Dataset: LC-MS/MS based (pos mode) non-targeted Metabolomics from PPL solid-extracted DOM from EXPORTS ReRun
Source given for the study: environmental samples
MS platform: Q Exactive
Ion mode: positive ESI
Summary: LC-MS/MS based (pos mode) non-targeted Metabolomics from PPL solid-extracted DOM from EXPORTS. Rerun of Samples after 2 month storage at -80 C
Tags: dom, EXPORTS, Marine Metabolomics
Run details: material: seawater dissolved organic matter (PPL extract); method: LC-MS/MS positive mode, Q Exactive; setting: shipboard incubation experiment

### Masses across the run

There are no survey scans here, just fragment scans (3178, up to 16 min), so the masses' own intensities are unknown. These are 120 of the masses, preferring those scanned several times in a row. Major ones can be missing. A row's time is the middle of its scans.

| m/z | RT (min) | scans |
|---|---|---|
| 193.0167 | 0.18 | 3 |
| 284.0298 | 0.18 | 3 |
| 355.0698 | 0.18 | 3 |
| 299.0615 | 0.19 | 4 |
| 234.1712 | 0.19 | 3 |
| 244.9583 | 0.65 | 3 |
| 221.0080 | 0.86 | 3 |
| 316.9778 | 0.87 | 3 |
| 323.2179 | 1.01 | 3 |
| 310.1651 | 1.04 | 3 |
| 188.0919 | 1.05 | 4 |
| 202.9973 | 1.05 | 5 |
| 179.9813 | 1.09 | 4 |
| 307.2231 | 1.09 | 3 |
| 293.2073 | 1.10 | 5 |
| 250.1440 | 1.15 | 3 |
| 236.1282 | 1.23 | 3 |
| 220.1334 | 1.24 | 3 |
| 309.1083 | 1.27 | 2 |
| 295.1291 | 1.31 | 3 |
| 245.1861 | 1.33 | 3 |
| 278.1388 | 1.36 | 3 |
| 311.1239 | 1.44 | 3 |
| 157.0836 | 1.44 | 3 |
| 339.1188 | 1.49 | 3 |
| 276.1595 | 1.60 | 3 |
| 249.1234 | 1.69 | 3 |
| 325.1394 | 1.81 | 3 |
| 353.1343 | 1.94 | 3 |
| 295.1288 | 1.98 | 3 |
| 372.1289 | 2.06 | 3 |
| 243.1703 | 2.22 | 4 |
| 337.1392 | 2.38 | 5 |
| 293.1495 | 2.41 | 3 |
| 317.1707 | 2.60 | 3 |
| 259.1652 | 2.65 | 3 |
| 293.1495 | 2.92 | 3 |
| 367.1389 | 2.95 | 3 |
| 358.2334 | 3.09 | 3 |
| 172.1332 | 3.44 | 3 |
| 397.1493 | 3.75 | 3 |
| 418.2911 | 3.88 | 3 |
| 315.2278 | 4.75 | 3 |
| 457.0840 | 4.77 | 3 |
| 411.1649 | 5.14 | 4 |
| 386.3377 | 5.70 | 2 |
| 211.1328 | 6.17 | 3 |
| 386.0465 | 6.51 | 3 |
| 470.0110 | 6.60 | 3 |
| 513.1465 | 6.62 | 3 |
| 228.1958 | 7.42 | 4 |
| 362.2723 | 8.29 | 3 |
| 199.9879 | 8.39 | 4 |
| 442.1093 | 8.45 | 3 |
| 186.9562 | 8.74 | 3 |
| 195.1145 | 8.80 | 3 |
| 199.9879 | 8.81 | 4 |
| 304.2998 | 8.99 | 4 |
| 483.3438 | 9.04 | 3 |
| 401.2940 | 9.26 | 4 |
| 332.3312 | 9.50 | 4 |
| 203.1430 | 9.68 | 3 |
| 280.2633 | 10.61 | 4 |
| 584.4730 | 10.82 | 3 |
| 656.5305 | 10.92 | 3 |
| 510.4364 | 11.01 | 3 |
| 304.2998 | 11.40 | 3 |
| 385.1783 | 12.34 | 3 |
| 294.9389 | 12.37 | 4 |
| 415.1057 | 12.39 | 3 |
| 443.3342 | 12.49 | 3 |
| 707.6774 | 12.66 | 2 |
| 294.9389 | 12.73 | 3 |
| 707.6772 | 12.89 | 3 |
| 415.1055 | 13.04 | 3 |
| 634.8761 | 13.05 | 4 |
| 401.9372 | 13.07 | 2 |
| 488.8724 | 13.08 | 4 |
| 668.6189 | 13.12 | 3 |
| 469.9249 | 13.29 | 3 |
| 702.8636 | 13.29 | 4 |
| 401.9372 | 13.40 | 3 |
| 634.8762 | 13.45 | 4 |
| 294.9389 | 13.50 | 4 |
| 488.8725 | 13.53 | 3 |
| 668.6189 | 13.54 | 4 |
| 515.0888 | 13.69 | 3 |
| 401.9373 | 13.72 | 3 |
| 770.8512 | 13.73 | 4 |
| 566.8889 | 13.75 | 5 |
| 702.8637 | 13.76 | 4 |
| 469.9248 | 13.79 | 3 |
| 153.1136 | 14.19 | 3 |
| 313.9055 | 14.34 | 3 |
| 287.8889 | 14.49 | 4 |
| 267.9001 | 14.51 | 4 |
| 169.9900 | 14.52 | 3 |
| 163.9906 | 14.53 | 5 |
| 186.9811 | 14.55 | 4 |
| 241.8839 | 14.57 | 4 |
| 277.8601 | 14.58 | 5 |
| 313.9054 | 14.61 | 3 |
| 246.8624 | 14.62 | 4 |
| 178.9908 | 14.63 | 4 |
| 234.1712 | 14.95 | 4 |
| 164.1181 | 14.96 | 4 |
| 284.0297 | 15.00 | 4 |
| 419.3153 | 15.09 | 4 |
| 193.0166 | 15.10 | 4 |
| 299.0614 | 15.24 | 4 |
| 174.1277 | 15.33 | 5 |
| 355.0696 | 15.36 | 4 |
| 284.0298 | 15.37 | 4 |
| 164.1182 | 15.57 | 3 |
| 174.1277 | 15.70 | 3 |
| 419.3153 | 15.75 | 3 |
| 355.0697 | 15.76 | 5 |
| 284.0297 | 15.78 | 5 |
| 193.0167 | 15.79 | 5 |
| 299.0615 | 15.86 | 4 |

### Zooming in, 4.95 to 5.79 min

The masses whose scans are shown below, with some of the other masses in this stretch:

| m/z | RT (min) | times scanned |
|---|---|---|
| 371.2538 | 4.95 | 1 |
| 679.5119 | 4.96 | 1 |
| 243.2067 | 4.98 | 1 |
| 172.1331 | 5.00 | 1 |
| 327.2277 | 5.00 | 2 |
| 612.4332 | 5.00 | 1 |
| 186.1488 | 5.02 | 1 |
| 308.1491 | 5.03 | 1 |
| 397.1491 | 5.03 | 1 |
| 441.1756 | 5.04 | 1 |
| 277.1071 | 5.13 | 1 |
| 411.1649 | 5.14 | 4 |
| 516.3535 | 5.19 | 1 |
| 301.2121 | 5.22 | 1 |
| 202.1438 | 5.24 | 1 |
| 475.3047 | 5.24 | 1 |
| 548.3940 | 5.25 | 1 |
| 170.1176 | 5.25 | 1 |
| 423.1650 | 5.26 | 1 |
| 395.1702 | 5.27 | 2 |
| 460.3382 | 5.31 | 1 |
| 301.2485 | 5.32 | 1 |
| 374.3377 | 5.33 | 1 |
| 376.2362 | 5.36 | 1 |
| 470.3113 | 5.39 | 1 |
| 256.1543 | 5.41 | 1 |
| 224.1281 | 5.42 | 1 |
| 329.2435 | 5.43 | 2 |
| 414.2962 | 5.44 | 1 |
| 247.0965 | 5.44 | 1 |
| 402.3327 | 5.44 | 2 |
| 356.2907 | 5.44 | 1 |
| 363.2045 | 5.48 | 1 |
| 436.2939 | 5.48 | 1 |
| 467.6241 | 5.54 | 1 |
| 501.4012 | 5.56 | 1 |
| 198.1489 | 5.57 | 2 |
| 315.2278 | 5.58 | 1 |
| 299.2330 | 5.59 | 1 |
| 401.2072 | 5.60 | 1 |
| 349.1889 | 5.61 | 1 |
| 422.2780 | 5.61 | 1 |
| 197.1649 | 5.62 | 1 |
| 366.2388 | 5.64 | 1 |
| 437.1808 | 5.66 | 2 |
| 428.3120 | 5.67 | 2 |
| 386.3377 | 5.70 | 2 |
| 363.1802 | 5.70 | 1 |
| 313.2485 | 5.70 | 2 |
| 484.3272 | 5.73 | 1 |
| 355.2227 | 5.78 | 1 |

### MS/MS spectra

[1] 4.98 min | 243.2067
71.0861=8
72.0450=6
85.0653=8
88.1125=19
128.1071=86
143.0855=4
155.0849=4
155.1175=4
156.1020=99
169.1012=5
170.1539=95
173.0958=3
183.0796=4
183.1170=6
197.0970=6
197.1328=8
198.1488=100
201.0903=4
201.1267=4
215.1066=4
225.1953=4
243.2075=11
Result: Ion C13H27N2O2+, likely [M+H]+ of C13H26N2O2; structure open. Class: Fatty Acyls.
Fragment ions: 243.2075 C13H27N2O2+ (precursor); 198.1488 C11H20NO2+; 170.1539 C10H20NO+; 156.1020 C8H14NO2+; 155.1175 C8H15N2O+; 128.1071 C7H14NO+; 88.1125 C5H14N+; 85.0653 C5H9O+; 72.0450 C3H6NO+; 71.0861 C5H11+

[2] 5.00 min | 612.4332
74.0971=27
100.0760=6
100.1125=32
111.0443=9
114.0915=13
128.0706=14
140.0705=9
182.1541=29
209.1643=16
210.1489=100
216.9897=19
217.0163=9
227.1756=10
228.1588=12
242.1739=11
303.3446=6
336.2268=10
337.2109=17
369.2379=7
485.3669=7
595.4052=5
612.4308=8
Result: Ion C31H58N5O7+, likely [M+H]+ of C31H57N5O7; structure open. Class: Fatty Acyls.
Fragment ions: 612.4308 C31H58N5O7+ (precursor); 227.1756 C12H23N2O2+; 210.1489 C12H20NO2+; 209.1643 C10H19N5+•; 182.1541 C11H20NO+; 140.0705 C7H10NO2+; 128.0706 C6H10NO2+; 114.0915 C6H12NO+; 111.0443 C6H7O2+; 100.1125 C6H14N+; 100.0760 C5H10NO+; 74.0971 C4H12N+

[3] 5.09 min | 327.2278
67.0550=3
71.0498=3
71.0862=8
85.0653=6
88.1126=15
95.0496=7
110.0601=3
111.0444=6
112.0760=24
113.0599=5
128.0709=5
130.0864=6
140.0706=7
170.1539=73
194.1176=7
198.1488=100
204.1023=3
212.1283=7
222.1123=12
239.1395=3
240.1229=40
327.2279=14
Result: The ion is C17H31N2O4+.
Fragment ions: 327.2279 C17H31N2O4+ (precursor); 240.1229 C12H18NO4+; 212.1283 C11H18NO3+; 198.1488 C11H20NO2+; 194.1176 C11H16NO2+; 170.1539 C10H20NO+; 140.0706 C7H10NO2+; 130.0864 C6H12NO2+; 128.0709 C6H10NO2+; 113.0599 C6H9O2+; 112.0760 C6H10NO+; 111.0444 C6H7O2+; 95.0496 C6H7O+; 88.1126 C5H14N+; 85.0653 C5H9O+; 71.0862 C5H11+

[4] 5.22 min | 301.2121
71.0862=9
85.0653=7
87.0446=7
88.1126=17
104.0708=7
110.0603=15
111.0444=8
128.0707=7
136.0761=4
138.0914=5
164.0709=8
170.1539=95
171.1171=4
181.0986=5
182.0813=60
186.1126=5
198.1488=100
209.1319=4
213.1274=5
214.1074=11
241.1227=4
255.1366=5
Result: Ion C15H29N2O4+, likely [M+H]+ of C15H28N2O4; structure open. Class: Carboxylic acids and derivatives.
Fragment ions: 214.1074 C10H16NO4+; 198.1488 C11H20NO2+; 186.1126 C9H16NO3+; 171.1171 C13H15+; 170.1539 C10H20NO+; 164.0709 C9H10NO2+; 138.0914 C8H12NO+; 136.0761 C8H10NO+; 128.0707 C6H10NO2+; 111.0444 C6H7O2+; 110.0603 C6H8NO+; 104.0708 C4H10NO2+; 88.1126 C5H14N+; 87.0446 C4H7O2+; 85.0653 C5H9O+; 71.0862 C5H11+

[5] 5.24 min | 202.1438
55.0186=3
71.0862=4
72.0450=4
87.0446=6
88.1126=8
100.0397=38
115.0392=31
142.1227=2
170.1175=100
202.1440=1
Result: Ion C10H20NO3+, likely [M+H]+ of C10H19NO3; structure open. Class: Fatty Acyls.
Possible structures for C10H19NO3 [M+H]+ (probability): methyl 4-(3-methylbutylamino)-4-oxobutanoate, COC(=O)CCC(=O)NCCC(C)C, p=14%; methyl 4-oxo-4-(pentylamino)butanoate, CCCCCNC(=O)CCC(=O)OC, p=12%; not listed, p=74%
Fragment ions: 202.1440 C10H20NO3+ (precursor); 170.1175 C9H16NO2+; 115.0392 C5H7O3+; 100.0397 C4H6NO2+; 88.1126 C5H14N+; 87.0446 C4H7O2+; 71.0862 C5H11+

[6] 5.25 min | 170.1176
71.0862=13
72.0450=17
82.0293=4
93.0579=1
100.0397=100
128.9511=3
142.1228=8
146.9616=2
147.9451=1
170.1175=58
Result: The ion is C9H16NO2+. Possibly formed in the source.
Fragment ions: 170.1175 C9H16NO2+ (precursor); 142.1228 C8H16NO+; 100.0397 C4H6NO2+; 72.0450 C3H6NO+; 71.0862 C5H11+

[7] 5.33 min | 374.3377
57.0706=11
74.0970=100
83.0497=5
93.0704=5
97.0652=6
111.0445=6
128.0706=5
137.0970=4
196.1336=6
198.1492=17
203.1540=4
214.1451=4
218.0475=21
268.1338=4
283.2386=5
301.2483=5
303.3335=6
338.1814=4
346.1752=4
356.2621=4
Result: Tentative composition C20H44N3O3+. Another ion of the same compound would help confirm this.
Fragment ions: 203.1540 C13H19N2+; 198.1492 C11H20NO2+; 196.1336 C11H18NO2+; 137.0970 C9H13O+; 128.0706 C6H10NO2+; 111.0445 C6H7O2+; 97.0652 C6H9O+; 93.0704 C7H9+; 83.0497 C5H7O+; 74.0970 C4H12N+; 57.0706 C4H9+

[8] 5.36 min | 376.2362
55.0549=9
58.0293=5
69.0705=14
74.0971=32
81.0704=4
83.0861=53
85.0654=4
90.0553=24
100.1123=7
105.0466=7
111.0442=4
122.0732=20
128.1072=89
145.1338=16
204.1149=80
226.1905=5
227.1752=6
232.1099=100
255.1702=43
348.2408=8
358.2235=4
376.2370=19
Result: Low-mass fragments fit 145.1338 C7H17N2O+, 128.1072 C7H14NO+, 100.1123 C6H14N+, 90.0553 C3H8NO2+, 83.0861 C6H11+, 69.0705 C5H9+.

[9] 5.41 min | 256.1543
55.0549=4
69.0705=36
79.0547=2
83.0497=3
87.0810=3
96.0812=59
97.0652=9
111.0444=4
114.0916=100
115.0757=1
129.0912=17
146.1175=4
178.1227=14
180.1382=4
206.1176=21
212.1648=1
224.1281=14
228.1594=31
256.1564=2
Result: The ion is C13H22NO4+. Class: Fatty Acyls.
Fragment ions: 256.1564 C13H22NO4+ (precursor); 228.1594 C12H22NO3+; 224.1281 C12H18NO3+; 206.1176 C12H16NO2+; 180.1382 C11H18NO+; 178.1227 C11H16NO+; 129.0912 C7H13O2+; 114.0916 C6H12NO+; 111.0444 C6H7O2+; 97.0652 C6H9O+; 96.0812 C6H10N+; 69.0705 C5H9+

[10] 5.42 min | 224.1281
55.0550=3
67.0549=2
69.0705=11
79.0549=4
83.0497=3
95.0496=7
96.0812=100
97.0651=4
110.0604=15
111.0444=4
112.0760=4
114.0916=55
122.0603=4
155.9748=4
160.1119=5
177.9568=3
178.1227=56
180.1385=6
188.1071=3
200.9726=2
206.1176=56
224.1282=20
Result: The ion is C12H18NO3+.
Fragment ions: 224.1282 C12H18NO3+ (precursor); 206.1176 C12H16NO2+; 180.1385 C11H18NO+; 178.1227 C11H16NO+; 160.1119 C11H14N+; 122.0603 C7H8NO+; 114.0916 C6H12NO+; 111.0444 C6H7O2+; 110.0604 C6H8NO+; 96.0812 C6H10N+; 95.0496 C6H7O+; 79.0549 C6H7+; 69.0705 C5H9+

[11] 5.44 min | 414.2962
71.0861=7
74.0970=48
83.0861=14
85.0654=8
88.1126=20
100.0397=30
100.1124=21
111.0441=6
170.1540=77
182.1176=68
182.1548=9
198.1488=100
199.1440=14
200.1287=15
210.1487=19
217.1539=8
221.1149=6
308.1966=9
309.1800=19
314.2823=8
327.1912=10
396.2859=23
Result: Ion C21H40N3O5+, likely [M+H]+ of C21H39N3O5; structure open. Class: Fatty Acyls.
Fragment ions: 396.2859 C21H38N3O4+; 210.1487 C12H20NO2+; 200.1287 C10H18NO3+; 199.1440 C10H19N2O2+; 198.1488 C11H20NO2+; 182.1548 C11H20NO+; 182.1176 C10H16NO2+; 170.1540 C10H20NO+; 111.0441 C6H7O2+; 100.1124 C6H14N+; 100.0397 C4H6NO2+; 88.1126 C5H14N+; 85.0654 C5H9O+; 83.0861 C6H11+; 74.0970 C4H12N+; 71.0861 C5H11+

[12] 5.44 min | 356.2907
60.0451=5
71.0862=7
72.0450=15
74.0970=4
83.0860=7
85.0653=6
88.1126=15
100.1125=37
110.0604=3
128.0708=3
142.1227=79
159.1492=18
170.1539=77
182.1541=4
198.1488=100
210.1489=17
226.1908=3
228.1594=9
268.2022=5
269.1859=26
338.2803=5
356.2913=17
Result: Ion C19H38N3O3+, likely [M+H]+ of C19H37N3O3; structure open.
Fragment ions: 356.2913 C19H38N3O3+ (precursor); 338.2803 C19H36N3O2+; 269.1859 C14H25N2O3+; 268.2022 C14H26N3O2+; 228.1594 C12H22NO3+; 210.1489 C12H20NO2+; 198.1488 C11H20NO2+; 170.1539 C10H20NO+; 159.1492 C8H19N2O+; 142.1227 C8H16NO+; 100.1125 C6H14N+; 88.1126 C5H14N+; 85.0653 C5H9O+; 83.0860 C6H11+; 74.0970 C4H12N+; 72.0450 C3H6NO+; 71.0862 C5H11+; 60.0451 C2H6NO+

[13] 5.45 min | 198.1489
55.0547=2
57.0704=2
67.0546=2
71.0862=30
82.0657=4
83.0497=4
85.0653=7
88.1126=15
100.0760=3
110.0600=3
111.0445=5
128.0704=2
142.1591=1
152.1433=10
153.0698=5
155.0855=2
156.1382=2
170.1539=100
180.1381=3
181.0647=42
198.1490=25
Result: The ion is C11H20NO2+.
Possible structures for C11H21NO3 [M+H-H2O]+ (probability): 6-oxo-6-(pentylamino)hexanoic acid, CCCCCNC(=O)CCCCC(=O)O, p=29%; 6-(2-methylbutylamino)-6-oxohexanoic acid, CCC(C)CNC(=O)CCCCC(=O)O, p=8%; not listed, p=63%
Fragment ions: 198.1490 C11H20NO2+ (precursor); 170.1539 C10H20NO+; 152.1433 C10H18N+; 111.0445 C6H7O2+; 88.1126 C5H14N+; 85.0653 C5H9O+; 82.0657 C5H8N+; 71.0862 C5H11+

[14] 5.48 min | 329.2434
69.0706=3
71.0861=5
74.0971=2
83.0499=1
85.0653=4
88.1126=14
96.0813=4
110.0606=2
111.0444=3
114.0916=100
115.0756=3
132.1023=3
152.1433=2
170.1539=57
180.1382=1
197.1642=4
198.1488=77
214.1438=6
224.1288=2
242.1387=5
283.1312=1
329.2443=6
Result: Ion C17H33N2O4+, likely [M+H]+ of C17H32N2O4; structure open. Class: Fatty Acyls.
Possible structures for C17H32N2O4 [M+H]+ (probability): CCCCCNC(=O)CCCCC(=O)NCCCCCC(=O)O (in silico), p=21%; not listed, p=79%
Fragment ions: 329.2443 C17H33N2O4+ (precursor); 242.1387 C12H20NO4+; 214.1438 C11H20NO3+; 198.1488 C11H20NO2+; 170.1539 C10H20NO+; 114.0916 C6H12NO+; 88.1126 C5H14N+; 85.0653 C5H9O+; 71.0861 C5H11+

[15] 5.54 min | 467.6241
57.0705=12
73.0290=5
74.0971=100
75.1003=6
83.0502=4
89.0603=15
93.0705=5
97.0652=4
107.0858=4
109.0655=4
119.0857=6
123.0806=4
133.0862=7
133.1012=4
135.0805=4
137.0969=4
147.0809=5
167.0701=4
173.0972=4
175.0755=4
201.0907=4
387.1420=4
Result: Low-mass fragments fit 133.0862 C6H13O3+, 119.0857 C9H11+, 93.0705 C7H9+, 89.0603 C4H9O2+, 74.0971 C4H12N+, 73.0290 C3H5O2+. Often a marker: 89.0603 (polyethylene glycol unit); isomers are possible.

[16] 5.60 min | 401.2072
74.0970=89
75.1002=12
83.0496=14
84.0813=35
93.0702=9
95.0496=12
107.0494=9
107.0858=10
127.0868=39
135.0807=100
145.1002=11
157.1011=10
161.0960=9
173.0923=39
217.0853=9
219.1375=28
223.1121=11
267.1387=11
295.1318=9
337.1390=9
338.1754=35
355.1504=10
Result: Tentative composition C22H29N2O5+.
Possible structures for C22H28N2O5 [M+H]+ (probability): CCOc1ccc(CC(C)(C)NCC(O)c2cc(O)cc3c2OCC(=O)N3)cc1, p=13%; not listed, p=87%
Fragment ions: 338.1754 C21H24NO3+; 267.1387 C18H19O2+; 223.1121 C16H15O+; 173.0923 C7H13N2O3+; 161.0960 C11H13O+; 157.1011 C12H13+; 135.0807 C9H11O+; 127.0868 C6H11N2O+; 107.0858 C8H11+; 107.0494 C7H7O+; 95.0496 C6H7O+; 93.0702 C7H9+; 84.0813 C5H10N+; 83.0496 C5H7O+; 74.0970 C4H12N+

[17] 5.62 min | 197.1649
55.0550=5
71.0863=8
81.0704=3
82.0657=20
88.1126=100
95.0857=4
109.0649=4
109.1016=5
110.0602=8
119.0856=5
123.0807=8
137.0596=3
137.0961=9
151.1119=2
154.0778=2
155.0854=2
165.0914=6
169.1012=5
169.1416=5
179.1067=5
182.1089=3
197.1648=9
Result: Ion C11H21N2O+, likely [M+H]+ of C11H20N2O; structure open.
Fragment ions: 197.1648 C11H21N2O+ (precursor); 137.0961 C9H13O+; 123.0807 C8H11O+; 119.0856 C9H11+; 110.0602 C6H8NO+; 109.1016 C8H13+; 88.1126 C5H14N+; 82.0657 C5H8N+; 71.0863 C5H11+; 55.0550 C4H7+

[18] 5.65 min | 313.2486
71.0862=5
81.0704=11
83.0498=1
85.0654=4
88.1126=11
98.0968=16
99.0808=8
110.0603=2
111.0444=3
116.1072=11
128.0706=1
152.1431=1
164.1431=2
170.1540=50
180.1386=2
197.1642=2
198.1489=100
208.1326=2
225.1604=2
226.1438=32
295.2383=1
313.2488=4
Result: The ion is C17H33N2O3+.
Fragment ions: 313.2488 C17H33N2O3+ (precursor); 226.1438 C12H20NO3+; 198.1489 C11H20NO2+; 170.1540 C10H20NO+; 116.1072 C6H14NO+; 99.0808 C6H11O+; 98.0968 C6H12N+; 88.1126 C5H14N+; 85.0654 C5H9O+; 81.0704 C6H9+; 71.0862 C5H11+

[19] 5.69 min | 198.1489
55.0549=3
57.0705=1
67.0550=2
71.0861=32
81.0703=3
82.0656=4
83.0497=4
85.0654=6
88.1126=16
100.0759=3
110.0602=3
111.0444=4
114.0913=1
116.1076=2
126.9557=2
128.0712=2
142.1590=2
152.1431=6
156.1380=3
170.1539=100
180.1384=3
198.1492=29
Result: The ion is C11H20NO2+.
Fragment ions: 198.1492 C11H20NO2+ (precursor); 170.1539 C10H20NO+; 152.1431 C10H18N+; 88.1126 C5H14N+; 85.0654 C5H9O+; 82.0656 C5H8N+; 71.0861 C5H11+

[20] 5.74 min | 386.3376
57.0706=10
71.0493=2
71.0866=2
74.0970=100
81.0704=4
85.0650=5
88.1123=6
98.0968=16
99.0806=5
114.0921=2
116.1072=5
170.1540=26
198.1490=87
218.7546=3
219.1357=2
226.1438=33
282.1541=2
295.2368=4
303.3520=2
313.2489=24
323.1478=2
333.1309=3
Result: Tentative formulas, best first: C21H44N3O3+, score 0.61. Under C21H44N3O3+: assigned product ions: 313.2489 C17H33N2O3+, 198.1490 C11H20NO2+, 170.1540 C10H20NO+, 116.1072 C6H14NO+, 99.0806 C6H11O+, 98.0968 C6H12N+, 88.1123 C5H14N+, 85.0650 C5H9O+, 81.0704 C6H9+, 74.0970 C4H12N+, 57.0706 C4H9+.

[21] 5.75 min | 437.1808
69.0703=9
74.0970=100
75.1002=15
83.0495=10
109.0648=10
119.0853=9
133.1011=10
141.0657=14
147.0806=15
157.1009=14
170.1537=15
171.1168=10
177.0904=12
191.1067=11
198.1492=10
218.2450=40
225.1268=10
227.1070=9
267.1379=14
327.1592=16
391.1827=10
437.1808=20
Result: Tentative composition C22H29O9+. This scan alone may not settle the call. Some main peaks are unassigned, so the spectrum may be mixed.

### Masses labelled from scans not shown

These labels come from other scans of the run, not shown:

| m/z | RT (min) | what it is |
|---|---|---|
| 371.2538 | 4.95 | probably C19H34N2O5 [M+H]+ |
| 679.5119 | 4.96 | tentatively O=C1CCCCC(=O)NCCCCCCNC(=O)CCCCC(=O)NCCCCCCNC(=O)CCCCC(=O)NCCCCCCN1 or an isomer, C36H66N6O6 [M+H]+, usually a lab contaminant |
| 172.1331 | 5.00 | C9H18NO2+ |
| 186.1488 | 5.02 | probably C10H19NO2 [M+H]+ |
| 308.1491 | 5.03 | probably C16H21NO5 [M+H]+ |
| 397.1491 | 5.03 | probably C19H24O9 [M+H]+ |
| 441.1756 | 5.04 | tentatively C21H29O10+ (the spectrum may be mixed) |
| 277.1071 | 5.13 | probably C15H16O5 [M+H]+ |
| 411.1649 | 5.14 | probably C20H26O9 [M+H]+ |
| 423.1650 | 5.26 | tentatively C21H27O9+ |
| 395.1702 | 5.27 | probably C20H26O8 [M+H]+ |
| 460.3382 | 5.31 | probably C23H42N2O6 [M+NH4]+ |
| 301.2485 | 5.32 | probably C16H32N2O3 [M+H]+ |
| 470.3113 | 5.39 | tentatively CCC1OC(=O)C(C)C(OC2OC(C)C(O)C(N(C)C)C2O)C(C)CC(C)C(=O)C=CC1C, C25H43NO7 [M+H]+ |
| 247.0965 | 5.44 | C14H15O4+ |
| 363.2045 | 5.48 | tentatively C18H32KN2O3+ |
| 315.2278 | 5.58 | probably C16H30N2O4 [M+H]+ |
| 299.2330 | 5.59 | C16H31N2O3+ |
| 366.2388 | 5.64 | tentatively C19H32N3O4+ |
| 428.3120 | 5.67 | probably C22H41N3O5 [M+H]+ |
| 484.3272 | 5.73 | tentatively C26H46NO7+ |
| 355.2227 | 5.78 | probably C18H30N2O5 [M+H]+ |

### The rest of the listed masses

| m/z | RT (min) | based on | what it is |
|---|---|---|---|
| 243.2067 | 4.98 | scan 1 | probably C13H26N2O2 [M+H]+ |
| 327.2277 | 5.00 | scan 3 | C17H31N2O4+ |
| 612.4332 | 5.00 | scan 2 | probably C31H57N5O7 [M+H]+ |
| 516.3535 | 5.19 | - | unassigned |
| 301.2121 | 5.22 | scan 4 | probably C15H28N2O4 [M+H]+ |
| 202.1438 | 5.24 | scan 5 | probably C10H19NO3 [M+H]+ |
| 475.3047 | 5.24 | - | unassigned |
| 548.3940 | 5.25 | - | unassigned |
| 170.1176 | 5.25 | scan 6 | C9H16NO2+ |
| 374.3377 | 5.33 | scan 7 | tentatively C20H44N3O3+ |
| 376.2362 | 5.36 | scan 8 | unassigned |
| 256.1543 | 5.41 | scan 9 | C13H22NO4+ |
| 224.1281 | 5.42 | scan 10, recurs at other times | C12H18NO3+ (perhaps background, or a peak's tail) |
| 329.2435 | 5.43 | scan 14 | probably C17H32N2O4 [M+H]+ |
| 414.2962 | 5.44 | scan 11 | probably C21H39N3O5 [M+H]+ |
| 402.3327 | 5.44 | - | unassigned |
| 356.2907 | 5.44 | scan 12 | probably C19H37N3O3 [M+H]+ |
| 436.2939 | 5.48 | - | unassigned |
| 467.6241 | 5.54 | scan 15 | unassigned |
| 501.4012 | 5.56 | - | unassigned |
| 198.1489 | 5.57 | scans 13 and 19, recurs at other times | C11H20NO2+ (perhaps background, or a peak's tail) |
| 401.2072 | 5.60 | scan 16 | tentatively C22H29N2O5+ |
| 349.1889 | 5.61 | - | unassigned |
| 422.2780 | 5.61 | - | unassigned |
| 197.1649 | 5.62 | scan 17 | probably C11H20N2O [M+H]+ |
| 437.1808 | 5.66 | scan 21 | tentatively C22H29O9+ (the spectrum may be mixed) |
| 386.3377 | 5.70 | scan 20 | unassigned |
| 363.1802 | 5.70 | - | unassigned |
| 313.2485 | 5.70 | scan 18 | C17H33N2O3+ |